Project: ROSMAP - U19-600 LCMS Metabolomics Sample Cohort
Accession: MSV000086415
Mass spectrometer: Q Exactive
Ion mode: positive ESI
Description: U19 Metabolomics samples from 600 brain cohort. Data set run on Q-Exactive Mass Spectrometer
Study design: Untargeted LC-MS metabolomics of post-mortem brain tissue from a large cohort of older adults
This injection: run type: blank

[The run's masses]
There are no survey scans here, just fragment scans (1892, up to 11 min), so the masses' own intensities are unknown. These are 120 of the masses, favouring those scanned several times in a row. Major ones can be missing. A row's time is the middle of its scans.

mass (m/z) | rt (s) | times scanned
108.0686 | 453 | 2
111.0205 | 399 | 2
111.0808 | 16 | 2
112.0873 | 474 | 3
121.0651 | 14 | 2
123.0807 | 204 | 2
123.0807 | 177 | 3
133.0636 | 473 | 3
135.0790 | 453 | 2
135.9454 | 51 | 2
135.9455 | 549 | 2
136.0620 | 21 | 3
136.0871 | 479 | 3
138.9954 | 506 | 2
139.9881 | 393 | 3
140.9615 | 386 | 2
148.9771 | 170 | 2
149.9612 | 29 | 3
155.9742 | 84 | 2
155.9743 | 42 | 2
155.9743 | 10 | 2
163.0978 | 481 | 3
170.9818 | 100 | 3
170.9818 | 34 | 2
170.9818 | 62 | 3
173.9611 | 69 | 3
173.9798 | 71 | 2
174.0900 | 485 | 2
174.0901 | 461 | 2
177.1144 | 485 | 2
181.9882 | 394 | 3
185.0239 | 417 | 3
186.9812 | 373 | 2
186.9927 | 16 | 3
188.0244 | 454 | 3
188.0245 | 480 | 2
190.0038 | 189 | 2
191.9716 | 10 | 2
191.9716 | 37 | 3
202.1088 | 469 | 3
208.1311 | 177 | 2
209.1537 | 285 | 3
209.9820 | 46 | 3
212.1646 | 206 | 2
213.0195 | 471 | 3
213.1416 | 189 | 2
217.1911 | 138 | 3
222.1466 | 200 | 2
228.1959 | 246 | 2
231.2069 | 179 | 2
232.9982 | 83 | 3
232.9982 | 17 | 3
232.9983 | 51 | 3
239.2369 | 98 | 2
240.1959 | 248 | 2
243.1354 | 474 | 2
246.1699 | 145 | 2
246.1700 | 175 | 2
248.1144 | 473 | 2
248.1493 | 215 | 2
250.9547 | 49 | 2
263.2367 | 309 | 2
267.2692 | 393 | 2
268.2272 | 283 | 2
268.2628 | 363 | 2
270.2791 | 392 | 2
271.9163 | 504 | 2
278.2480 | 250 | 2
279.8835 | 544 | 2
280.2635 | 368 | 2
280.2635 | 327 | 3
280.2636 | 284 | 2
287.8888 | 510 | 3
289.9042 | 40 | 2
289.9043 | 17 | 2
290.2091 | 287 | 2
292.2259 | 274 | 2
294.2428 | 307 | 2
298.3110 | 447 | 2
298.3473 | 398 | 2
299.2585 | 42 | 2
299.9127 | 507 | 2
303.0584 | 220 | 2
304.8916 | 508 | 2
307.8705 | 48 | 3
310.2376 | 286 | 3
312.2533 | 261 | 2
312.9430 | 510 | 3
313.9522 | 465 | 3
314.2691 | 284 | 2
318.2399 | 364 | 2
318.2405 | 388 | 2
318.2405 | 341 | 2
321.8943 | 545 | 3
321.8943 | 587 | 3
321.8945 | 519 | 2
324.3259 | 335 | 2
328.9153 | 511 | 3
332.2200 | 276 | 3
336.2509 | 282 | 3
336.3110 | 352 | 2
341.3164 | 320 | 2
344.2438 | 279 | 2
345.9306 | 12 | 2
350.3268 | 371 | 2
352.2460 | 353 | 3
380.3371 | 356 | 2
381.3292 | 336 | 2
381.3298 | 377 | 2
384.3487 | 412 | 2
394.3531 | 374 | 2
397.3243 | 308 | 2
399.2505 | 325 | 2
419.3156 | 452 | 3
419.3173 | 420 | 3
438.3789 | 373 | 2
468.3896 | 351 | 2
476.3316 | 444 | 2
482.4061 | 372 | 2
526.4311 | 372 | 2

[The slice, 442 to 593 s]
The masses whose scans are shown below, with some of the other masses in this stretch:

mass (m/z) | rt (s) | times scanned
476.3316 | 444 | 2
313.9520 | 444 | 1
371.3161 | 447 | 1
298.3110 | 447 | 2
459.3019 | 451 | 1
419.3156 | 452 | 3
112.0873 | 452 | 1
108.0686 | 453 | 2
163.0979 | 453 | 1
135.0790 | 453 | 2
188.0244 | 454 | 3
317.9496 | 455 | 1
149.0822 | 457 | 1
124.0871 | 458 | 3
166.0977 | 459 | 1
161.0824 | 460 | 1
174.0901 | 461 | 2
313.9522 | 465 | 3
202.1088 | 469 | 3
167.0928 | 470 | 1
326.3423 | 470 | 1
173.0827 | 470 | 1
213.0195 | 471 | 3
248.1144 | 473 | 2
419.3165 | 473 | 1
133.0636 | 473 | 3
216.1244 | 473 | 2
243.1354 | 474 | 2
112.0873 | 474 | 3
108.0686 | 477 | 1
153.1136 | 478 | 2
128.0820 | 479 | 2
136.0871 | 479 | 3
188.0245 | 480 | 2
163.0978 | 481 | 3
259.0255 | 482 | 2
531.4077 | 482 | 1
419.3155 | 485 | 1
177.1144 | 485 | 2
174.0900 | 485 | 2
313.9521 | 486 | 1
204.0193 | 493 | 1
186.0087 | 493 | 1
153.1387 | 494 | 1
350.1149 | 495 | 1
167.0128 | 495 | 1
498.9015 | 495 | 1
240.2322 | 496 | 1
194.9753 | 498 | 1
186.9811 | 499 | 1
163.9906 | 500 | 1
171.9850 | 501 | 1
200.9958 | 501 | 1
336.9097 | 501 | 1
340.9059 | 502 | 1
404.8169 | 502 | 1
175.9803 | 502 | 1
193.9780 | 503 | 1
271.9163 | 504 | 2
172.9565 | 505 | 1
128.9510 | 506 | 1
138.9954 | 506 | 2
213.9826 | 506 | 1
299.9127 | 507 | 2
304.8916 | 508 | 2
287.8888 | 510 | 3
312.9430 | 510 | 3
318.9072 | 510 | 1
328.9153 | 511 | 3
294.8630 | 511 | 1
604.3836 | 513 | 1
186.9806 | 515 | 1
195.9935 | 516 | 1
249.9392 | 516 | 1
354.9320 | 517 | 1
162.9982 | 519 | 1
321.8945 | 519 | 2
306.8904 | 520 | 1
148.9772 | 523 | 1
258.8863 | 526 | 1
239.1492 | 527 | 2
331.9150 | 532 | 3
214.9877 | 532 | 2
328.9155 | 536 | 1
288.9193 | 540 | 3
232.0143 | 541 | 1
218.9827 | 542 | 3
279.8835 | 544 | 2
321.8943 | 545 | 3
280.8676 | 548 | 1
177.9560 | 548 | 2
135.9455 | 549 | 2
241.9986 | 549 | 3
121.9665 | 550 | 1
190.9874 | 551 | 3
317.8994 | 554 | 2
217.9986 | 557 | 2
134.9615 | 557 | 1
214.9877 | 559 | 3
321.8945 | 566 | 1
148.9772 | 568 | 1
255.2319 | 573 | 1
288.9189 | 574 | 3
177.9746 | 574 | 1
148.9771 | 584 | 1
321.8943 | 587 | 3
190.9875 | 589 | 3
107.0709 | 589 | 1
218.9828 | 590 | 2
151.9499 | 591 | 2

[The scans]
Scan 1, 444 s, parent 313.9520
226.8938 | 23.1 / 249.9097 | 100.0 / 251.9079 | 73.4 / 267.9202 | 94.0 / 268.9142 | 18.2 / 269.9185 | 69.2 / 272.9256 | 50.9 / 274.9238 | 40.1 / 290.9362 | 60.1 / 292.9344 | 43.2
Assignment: Likely inorganic or metal-containing ion.

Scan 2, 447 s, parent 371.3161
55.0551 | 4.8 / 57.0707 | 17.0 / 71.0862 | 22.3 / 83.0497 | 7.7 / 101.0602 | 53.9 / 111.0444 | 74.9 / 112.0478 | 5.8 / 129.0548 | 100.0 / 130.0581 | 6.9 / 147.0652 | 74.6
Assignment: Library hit: Di(2-ethylhexyl) adipate; C22H42O4; [M+H]+; O(CC(CC)CCCC)C(=O)CCCCC(=O)OCC(CC)CCCC. (Lipids and lipid-like molecules / Fatty Acyls).
Peak formulas, by exact mass: 55.0551 = C4H7+ | 57.0707 = C4H9+ (piece *CCCC) | 71.0862 = C5H11+ | 83.0497 = C5H7O+ | 101.0602 = C5H9O2+ | 111.0444 = C6H7O2+ | 129.0548 = C6H9O3+ | 147.0652 = C6H11O4+

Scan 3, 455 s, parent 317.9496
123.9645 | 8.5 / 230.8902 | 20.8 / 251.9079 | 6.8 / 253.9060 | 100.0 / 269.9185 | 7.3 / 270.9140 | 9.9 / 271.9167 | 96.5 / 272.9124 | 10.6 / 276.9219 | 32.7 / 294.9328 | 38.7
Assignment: Likely inorganic or metal-containing ion.

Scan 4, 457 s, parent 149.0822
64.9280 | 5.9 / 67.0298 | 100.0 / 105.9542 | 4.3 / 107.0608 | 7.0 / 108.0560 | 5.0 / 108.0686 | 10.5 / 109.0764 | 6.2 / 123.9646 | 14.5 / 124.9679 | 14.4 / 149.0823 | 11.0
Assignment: Composition C7H9N4+; not identified further.
Peak formulas, by exact mass: 67.0298 = C3H3N2+ loss of C4H6N2 | 107.0608 = C6H7N2+ loss of CH2N2 | 108.0560 = C5H6N3+ loss of C2H3N | 108.0686 = C6H8N2+• | 109.0764 = C6H9N2+ loss of CN2 | 149.0823 = precursor

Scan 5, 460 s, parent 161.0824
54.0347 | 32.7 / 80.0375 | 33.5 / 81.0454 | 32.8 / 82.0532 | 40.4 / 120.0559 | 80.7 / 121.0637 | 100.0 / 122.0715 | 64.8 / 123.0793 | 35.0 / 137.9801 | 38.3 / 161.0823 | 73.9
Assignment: Composition C8H9N4+; not identified further.
Peak formulas, by exact mass: 54.0347 = C3H4N+ | 80.0375 = C4H4N2+• | 81.0454 = C4H5N2+ loss of C4H4N2 | 120.0559 = C6H6N3+ loss of C2H3N | 121.0637 = C6H7N3+• | 122.0715 = C6H8N3+ loss of C2HN | 161.0823 = precursor

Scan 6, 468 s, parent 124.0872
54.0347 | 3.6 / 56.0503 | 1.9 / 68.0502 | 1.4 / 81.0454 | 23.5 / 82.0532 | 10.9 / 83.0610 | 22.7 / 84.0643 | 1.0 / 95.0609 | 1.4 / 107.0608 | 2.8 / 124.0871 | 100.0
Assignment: Composition C6H10N3+; not identified further.
Peak formulas, by exact mass: 54.0347 = C3H4N+ loss of C3H6N2 | 56.0503 = C3H6N+ loss of C3H4N2 | 68.0502 = C4H6N+ loss of C2H4N2 | 81.0454 = C4H5N2+ loss of C2H5N | 83.0610 = C4H7N2+ loss of C2H3N | 95.0609 = C5H7N2+ loss of CH3N | 107.0608 = C6H7N2+ loss of NH3 | 124.0871 = precursor

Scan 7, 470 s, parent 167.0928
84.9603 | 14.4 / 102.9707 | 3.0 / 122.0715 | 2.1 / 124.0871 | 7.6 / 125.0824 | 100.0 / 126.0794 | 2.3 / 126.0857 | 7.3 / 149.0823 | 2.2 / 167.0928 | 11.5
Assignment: Ion C7H11N4O+, likely [M+H]+ of C7H10N4O; structure open. Class: Organonitrogen compounds.
Candidates for C7H10N4O [M+H]+, with the chance of each: CC(=O)Nc1nc(C)nc(C)n1 (in silico) (6%) | CC(=O)Nc1nnc(C)c(C)n1 (in silico) (5%) | N-[6-(methylamino)pyrimidin-4-yl]acetamide, CNc1cc(NC(C)=O)ncn1 (4%) | other (85%)
Peak formulas, by exact mass: 124.0871 = C6H10N3+ loss of HNCO | 125.0824 = C5H9N4+ loss of C2H2O | 167.0928 = precursor

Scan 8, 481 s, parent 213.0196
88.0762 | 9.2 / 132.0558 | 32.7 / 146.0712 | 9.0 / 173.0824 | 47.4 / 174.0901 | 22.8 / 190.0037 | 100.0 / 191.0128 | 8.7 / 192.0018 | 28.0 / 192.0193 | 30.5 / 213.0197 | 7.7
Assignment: Likely iron adduct ion: FeC6H11N3O2+.

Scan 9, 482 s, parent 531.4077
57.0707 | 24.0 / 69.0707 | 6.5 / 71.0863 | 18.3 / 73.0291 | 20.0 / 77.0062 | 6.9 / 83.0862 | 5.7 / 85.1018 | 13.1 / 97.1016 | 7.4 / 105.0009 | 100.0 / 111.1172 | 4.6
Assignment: Likely CCCCCCCCCCCCOC(=O)CCSCCC(=O)OCCCCCCC(O)CCCCC or a close isomer (C30H58O5S, [M+H]+). Class: Carboxylic acids and derivatives.
Peak formulas, by exact mass: 57.0707 = C4H9+ | 69.0707 = C5H9+ | 71.0863 = C5H11+ | 73.0291 = C3H5O2+ | 77.0062 = C2H5OS+ | 83.0862 = C6H11+ | 85.1018 = C6H13+ | 97.1016 = C7H13+ | 105.0009 = C3H5O2S+ | 111.1172 = C8H15+

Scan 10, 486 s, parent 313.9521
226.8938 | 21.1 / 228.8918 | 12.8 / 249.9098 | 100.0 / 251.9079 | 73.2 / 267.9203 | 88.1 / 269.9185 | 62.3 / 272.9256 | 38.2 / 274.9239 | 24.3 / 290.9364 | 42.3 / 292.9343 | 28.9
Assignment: Likely inorganic or metal-containing ion.

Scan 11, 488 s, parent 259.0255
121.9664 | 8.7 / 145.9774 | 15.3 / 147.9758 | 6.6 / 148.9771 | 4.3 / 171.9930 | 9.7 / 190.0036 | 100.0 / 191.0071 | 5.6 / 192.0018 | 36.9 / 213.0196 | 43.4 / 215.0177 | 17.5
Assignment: Likely iron adduct ion: FeC7H13N3O4+.

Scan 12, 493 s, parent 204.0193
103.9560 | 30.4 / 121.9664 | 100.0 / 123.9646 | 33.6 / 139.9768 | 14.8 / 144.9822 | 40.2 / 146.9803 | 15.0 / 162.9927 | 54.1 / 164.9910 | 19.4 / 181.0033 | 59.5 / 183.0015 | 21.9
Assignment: Likely metal adduct ion.

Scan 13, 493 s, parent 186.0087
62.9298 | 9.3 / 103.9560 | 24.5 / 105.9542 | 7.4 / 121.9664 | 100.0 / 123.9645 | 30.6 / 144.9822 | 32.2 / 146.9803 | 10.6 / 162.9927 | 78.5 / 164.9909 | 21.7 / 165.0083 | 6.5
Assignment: Likely inorganic or metal-containing ion.

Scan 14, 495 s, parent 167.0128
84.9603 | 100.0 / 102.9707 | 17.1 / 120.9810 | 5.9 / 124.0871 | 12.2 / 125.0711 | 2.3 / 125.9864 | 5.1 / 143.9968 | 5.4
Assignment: Likely calcium adduct ion: CaC5H7N2O2+.

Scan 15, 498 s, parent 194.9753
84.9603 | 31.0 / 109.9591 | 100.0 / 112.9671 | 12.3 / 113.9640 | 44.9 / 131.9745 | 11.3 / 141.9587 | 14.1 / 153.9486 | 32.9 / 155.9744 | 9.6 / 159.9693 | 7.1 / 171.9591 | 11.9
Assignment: Likely inorganic or metal-containing ion.

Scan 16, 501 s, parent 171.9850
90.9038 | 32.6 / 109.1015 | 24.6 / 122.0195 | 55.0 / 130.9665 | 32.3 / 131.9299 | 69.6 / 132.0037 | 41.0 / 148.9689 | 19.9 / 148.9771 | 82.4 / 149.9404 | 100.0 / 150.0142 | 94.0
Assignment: Likely inorganic or metal-containing ion.

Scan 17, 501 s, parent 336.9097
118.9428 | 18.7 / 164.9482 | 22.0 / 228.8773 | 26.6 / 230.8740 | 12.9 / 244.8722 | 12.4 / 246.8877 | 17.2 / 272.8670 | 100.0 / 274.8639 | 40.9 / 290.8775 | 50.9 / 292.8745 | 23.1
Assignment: Likely inorganic or metal-containing ion.

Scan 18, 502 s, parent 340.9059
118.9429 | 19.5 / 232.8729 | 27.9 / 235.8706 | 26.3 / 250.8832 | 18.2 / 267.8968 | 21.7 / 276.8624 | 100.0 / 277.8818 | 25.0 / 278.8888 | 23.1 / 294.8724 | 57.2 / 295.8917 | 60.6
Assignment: Likely inorganic or metal-containing ion.

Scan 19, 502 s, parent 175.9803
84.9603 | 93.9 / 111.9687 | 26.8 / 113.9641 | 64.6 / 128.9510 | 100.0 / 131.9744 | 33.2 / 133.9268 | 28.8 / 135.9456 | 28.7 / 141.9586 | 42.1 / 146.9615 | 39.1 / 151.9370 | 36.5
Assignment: Likely inorganic or metal-containing ion.

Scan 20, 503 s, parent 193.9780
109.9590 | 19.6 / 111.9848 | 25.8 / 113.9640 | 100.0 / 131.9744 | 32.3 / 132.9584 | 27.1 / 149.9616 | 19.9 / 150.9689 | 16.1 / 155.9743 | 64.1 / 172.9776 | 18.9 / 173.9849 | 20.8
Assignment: Best ion formula, uncertain: C6H3FNNaO2P+.

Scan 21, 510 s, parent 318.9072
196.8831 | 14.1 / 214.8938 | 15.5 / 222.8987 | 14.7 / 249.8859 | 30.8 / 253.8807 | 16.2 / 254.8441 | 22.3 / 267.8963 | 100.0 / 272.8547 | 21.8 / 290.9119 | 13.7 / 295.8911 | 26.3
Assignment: Likely inorganic or metal-containing ion.

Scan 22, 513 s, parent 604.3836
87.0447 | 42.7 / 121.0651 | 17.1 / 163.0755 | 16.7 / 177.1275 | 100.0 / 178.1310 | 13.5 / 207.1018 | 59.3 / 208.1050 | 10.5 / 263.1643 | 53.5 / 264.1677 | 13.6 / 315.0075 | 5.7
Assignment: Likely Cc1cc(CCC(=O)OCCOCCOCCOC(=O)CCc2cc(C)c(O)c(C(C)(C)C)c2)cc(C(C)(C)C)c1O (C34H50O8, [M+NH4]+). Class: Benzene and substituted derivatives.
Candidates for C34H50O8 [M+NH4]+, with the chance of each: Cc1cc(CCC(=O)OCCOCCOCCOC(=O)CCc2cc(C)c(O)c(C(C)(C)C)c2)cc(C(C)(C)C)c1O (85%) | other (15%)
Peak formulas, by exact mass: 87.0447 = C4H7O2+ | 121.0651 = C8H9O+ | 163.0755 = C10H11O2+ | 177.1275 = C12H17O+ (piece *Cc1cc(C)c(O)c(C(C)(C)C)c1) | 207.1018 = C12H15O3+ | 263.1643 = C16H23O3+ (piece *CCOC(=O)CCc1cc(C)c(O)c(C(C)(C)C)c1)

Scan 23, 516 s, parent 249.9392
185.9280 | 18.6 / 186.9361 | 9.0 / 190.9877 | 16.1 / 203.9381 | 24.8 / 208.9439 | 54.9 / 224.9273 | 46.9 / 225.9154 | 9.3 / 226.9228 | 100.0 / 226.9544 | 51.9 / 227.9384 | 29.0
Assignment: Likely inorganic or metal-containing ion.

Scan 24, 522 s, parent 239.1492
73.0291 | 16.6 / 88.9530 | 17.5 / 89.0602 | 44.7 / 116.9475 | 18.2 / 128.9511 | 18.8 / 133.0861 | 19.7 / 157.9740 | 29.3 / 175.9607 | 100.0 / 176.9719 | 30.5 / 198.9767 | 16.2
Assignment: Best ion formula, uncertain: C10H23O6+. This spectrum alone may not be enough to confirm it. Some main peaks are unassigned, so the spectrum may be mixed.

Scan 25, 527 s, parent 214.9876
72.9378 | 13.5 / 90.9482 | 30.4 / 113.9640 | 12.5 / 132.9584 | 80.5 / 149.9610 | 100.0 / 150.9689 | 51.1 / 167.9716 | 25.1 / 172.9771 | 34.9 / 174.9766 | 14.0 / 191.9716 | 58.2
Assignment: Likely inorganic or metal-containing ion.

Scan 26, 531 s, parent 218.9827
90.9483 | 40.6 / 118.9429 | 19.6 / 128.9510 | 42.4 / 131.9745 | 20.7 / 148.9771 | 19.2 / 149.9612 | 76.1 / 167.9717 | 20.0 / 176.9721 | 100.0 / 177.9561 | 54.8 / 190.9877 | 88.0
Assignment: Likely inorganic or metal-containing ion.

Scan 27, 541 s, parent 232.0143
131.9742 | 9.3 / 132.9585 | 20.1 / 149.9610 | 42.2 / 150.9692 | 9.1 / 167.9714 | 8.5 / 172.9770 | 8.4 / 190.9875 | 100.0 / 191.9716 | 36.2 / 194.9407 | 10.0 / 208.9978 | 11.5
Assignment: Likely inorganic or metal-containing ion.

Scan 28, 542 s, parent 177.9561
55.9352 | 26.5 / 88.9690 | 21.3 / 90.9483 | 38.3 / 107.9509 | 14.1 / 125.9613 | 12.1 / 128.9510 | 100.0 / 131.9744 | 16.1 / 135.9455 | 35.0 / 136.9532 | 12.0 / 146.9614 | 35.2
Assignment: Likely inorganic or metal-containing ion.

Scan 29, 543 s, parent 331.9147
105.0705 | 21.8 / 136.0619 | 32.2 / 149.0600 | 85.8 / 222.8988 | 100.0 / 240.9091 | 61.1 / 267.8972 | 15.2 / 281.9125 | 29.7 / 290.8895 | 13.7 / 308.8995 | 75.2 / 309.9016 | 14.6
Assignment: Likely inorganic or metal-containing ion.

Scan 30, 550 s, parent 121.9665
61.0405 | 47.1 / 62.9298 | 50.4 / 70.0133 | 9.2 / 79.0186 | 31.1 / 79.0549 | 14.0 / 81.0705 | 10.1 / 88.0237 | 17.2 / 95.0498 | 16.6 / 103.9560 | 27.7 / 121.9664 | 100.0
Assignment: Losses from the precursor: H2O to 103.9560.

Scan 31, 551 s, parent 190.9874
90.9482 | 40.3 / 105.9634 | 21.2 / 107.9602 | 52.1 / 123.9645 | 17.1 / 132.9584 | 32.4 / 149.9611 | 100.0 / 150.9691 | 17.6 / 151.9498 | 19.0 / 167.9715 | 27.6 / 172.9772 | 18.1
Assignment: Likely inorganic or metal-containing ion.

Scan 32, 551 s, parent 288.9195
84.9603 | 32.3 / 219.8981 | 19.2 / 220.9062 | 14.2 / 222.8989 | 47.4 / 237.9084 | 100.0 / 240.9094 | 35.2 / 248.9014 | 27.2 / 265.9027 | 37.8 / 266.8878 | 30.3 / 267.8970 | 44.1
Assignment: Likely inorganic or metal-containing ion.

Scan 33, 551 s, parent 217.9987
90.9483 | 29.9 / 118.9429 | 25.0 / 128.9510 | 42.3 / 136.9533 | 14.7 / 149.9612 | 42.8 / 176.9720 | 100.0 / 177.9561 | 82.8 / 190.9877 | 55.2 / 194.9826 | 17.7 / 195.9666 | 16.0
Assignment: Likely inorganic or metal-containing ion.

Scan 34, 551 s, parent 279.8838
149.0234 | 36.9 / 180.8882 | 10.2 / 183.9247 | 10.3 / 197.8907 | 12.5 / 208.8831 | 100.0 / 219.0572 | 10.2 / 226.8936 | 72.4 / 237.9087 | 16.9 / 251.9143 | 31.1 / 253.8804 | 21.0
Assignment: Likely inorganic or metal-containing ion.

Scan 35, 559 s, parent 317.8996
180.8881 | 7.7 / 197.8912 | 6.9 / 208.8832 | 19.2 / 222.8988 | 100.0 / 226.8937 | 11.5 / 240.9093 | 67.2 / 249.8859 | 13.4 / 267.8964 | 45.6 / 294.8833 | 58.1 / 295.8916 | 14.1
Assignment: Likely inorganic or metal-containing ion.

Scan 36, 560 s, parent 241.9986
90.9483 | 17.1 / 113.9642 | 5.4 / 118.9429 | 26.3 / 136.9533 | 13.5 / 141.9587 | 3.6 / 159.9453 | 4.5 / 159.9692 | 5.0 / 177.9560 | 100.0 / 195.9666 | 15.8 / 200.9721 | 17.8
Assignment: Likely inorganic or metal-containing ion.

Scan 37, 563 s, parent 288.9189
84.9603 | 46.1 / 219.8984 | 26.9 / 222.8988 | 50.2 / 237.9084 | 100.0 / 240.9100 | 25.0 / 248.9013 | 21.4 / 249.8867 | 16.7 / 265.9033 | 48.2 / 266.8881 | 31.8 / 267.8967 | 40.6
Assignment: Likely inorganic or metal-containing ion.

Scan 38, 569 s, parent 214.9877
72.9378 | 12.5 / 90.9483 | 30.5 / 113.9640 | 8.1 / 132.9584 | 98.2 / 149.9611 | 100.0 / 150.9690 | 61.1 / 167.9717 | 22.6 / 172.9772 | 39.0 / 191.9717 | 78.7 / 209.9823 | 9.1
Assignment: Likely inorganic or metal-containing ion.

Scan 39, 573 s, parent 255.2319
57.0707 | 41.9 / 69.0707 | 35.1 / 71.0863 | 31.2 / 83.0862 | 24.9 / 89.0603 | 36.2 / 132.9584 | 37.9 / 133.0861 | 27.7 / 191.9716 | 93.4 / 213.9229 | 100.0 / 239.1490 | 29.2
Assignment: Composition C16H31O2+; not identified further. Some main peaks are unassigned, so the spectrum may be mixed.

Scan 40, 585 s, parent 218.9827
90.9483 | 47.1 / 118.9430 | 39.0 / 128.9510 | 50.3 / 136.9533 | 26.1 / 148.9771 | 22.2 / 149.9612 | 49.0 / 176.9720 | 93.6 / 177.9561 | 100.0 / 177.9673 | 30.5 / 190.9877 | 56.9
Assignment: Likely inorganic or metal-containing ion.

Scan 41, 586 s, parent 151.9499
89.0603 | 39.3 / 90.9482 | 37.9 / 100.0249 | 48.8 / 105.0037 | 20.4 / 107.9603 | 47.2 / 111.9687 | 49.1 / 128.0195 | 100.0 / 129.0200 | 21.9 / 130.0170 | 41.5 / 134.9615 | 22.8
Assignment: Losses from the precursor: CO2 to 107.9603.

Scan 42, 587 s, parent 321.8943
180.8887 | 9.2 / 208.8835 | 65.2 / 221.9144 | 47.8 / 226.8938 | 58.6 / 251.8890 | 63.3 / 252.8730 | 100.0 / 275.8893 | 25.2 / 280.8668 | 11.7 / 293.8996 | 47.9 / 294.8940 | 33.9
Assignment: Likely inorganic or metal-containing ion.

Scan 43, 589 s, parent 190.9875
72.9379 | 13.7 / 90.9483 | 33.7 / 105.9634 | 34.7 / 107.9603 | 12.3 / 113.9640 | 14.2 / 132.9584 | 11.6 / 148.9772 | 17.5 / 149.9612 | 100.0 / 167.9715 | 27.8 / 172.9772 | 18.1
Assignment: Likely inorganic or metal-containing ion.

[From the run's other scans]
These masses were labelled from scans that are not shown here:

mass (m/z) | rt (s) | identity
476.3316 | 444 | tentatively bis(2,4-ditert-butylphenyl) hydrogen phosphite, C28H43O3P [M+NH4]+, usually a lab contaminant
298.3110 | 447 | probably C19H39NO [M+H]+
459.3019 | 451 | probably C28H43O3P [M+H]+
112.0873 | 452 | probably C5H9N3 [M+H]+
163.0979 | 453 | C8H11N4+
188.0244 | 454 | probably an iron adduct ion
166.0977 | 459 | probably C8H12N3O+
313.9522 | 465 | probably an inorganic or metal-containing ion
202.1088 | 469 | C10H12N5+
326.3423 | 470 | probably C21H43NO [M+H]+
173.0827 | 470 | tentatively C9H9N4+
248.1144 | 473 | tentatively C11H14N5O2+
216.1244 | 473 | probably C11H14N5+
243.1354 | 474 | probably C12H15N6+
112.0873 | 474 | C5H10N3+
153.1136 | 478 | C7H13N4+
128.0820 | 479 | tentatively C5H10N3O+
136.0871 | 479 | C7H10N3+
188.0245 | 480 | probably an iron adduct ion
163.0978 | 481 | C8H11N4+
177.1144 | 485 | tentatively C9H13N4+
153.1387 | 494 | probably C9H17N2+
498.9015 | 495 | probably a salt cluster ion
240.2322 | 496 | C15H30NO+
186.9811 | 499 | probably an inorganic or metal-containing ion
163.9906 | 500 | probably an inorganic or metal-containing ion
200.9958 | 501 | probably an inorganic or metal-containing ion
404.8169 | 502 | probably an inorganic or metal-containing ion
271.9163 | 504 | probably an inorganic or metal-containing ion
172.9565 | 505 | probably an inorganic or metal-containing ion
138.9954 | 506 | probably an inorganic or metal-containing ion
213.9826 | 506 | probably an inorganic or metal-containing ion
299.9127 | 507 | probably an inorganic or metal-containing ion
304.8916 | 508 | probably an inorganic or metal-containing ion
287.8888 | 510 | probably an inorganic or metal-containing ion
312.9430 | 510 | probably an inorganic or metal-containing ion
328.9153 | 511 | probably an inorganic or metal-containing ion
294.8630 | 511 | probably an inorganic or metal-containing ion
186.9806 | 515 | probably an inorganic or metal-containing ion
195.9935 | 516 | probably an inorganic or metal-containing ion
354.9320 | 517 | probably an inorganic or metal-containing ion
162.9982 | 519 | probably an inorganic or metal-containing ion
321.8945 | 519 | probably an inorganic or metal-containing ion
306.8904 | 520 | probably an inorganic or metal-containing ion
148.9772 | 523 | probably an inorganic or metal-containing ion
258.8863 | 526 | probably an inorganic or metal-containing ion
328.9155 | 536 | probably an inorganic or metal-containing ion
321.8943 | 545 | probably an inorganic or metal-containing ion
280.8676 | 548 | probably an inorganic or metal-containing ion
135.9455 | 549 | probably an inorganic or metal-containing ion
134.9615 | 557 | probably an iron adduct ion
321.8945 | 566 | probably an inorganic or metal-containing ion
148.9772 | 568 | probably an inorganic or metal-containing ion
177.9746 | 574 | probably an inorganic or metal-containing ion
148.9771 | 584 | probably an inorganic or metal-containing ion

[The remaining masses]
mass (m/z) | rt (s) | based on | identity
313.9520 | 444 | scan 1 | probably an inorganic or metal-containing ion
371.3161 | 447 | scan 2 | putatively Di(2-ethylhexyl) adipate, C22H42O4 [M+H]+, usually a lab contaminant
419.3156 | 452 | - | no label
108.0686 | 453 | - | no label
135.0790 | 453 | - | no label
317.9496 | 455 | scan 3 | probably an inorganic or metal-containing ion
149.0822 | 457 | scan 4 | C7H9N4+
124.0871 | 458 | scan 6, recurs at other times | C6H10N3+ (perhaps background, or a peak's tail)
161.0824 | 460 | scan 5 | C8H9N4+
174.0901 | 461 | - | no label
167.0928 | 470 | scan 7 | probably C7H10N4O [M+H]+
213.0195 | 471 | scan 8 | probably an iron adduct ion
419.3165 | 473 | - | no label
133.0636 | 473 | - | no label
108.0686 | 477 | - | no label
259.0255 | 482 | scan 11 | probably an iron adduct ion
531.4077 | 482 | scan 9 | likely CCCCCCCCCCCCOC(=O)CCSCCC(=O)OCCCCCCC(O)CCCCC or an isomer, C30H58O5S [M+H]+, usually a lab contaminant
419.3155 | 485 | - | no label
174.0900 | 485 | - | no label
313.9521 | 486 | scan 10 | probably an inorganic or metal-containing ion
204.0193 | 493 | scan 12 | probably a metal adduct ion
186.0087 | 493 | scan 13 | probably an inorganic or metal-containing ion
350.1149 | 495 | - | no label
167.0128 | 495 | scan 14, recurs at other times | probably a calcium adduct ion (perhaps background, or a peak's tail)
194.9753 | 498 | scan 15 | probably an inorganic or metal-containing ion
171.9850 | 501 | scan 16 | probably an inorganic or metal-containing ion
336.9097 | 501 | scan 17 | probably an inorganic or metal-containing ion
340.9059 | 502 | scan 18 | probably an inorganic or metal-containing ion
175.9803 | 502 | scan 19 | probably an inorganic or metal-containing ion
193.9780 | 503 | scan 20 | tentatively C6H3FNNaO2P+
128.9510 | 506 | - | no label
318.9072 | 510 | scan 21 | probably an inorganic or metal-containing ion
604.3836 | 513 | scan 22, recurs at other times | likely Cc1cc(CCC(=O)OCCOCCOCCOC(=O)CCc2cc(C)c(O)c(C(C)(C)C)c2)cc(C(C)(C)C)c1O, C34H50O8 [M+NH4]+, usually a lab contaminant (perhaps background, or a peak's tail)
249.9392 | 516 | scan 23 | probably an inorganic or metal-containing ion
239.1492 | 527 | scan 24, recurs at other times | tentatively C10H23O6+ (the spectrum may be mixed) (perhaps background, or a peak's tail)
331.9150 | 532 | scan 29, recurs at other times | probably an inorganic or metal-containing ion (perhaps background, or a peak's tail)
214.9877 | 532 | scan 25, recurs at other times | probably an inorganic or metal-containing ion (perhaps background, or a peak's tail)
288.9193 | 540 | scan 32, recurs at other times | probably an inorganic or metal-containing ion (perhaps background, or a peak's tail)
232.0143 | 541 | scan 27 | probably an inorganic or metal-containing ion
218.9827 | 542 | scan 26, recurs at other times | probably an inorganic or metal-containing ion (perhaps background, or a peak's tail)
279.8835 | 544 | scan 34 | probably an inorganic or metal-containing ion
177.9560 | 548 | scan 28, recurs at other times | probably an inorganic or metal-containing ion (perhaps background, or a peak's tail)
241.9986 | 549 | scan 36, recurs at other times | probably an inorganic or metal-containing ion (perhaps background, or a peak's tail)
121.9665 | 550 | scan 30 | no label
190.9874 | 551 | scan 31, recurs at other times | probably an inorganic or metal-containing ion (perhaps background, or a peak's tail)
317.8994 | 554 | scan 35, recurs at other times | probably an inorganic or metal-containing ion (perhaps background, or a peak's tail)
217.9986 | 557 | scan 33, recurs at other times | probably an inorganic or metal-containing ion (perhaps background, or a peak's tail)
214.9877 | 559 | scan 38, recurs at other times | probably an inorganic or metal-containing ion (perhaps background, or a peak's tail)
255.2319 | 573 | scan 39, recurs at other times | probably C16H31O2+ (the spectrum may be mixed) (perhaps background, or a peak's tail)
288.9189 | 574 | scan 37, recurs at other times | probably an inorganic or metal-containing ion (perhaps background, or a peak's tail)
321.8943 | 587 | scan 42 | probably an inorganic or metal-containing ion
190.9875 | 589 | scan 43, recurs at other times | probably an inorganic or metal-containing ion (perhaps background, or a peak's tail)
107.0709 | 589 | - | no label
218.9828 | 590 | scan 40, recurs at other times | probably an inorganic or metal-containing ion (perhaps background, or a peak's tail)
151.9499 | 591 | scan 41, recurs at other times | no label (perhaps background, or a peak's tail)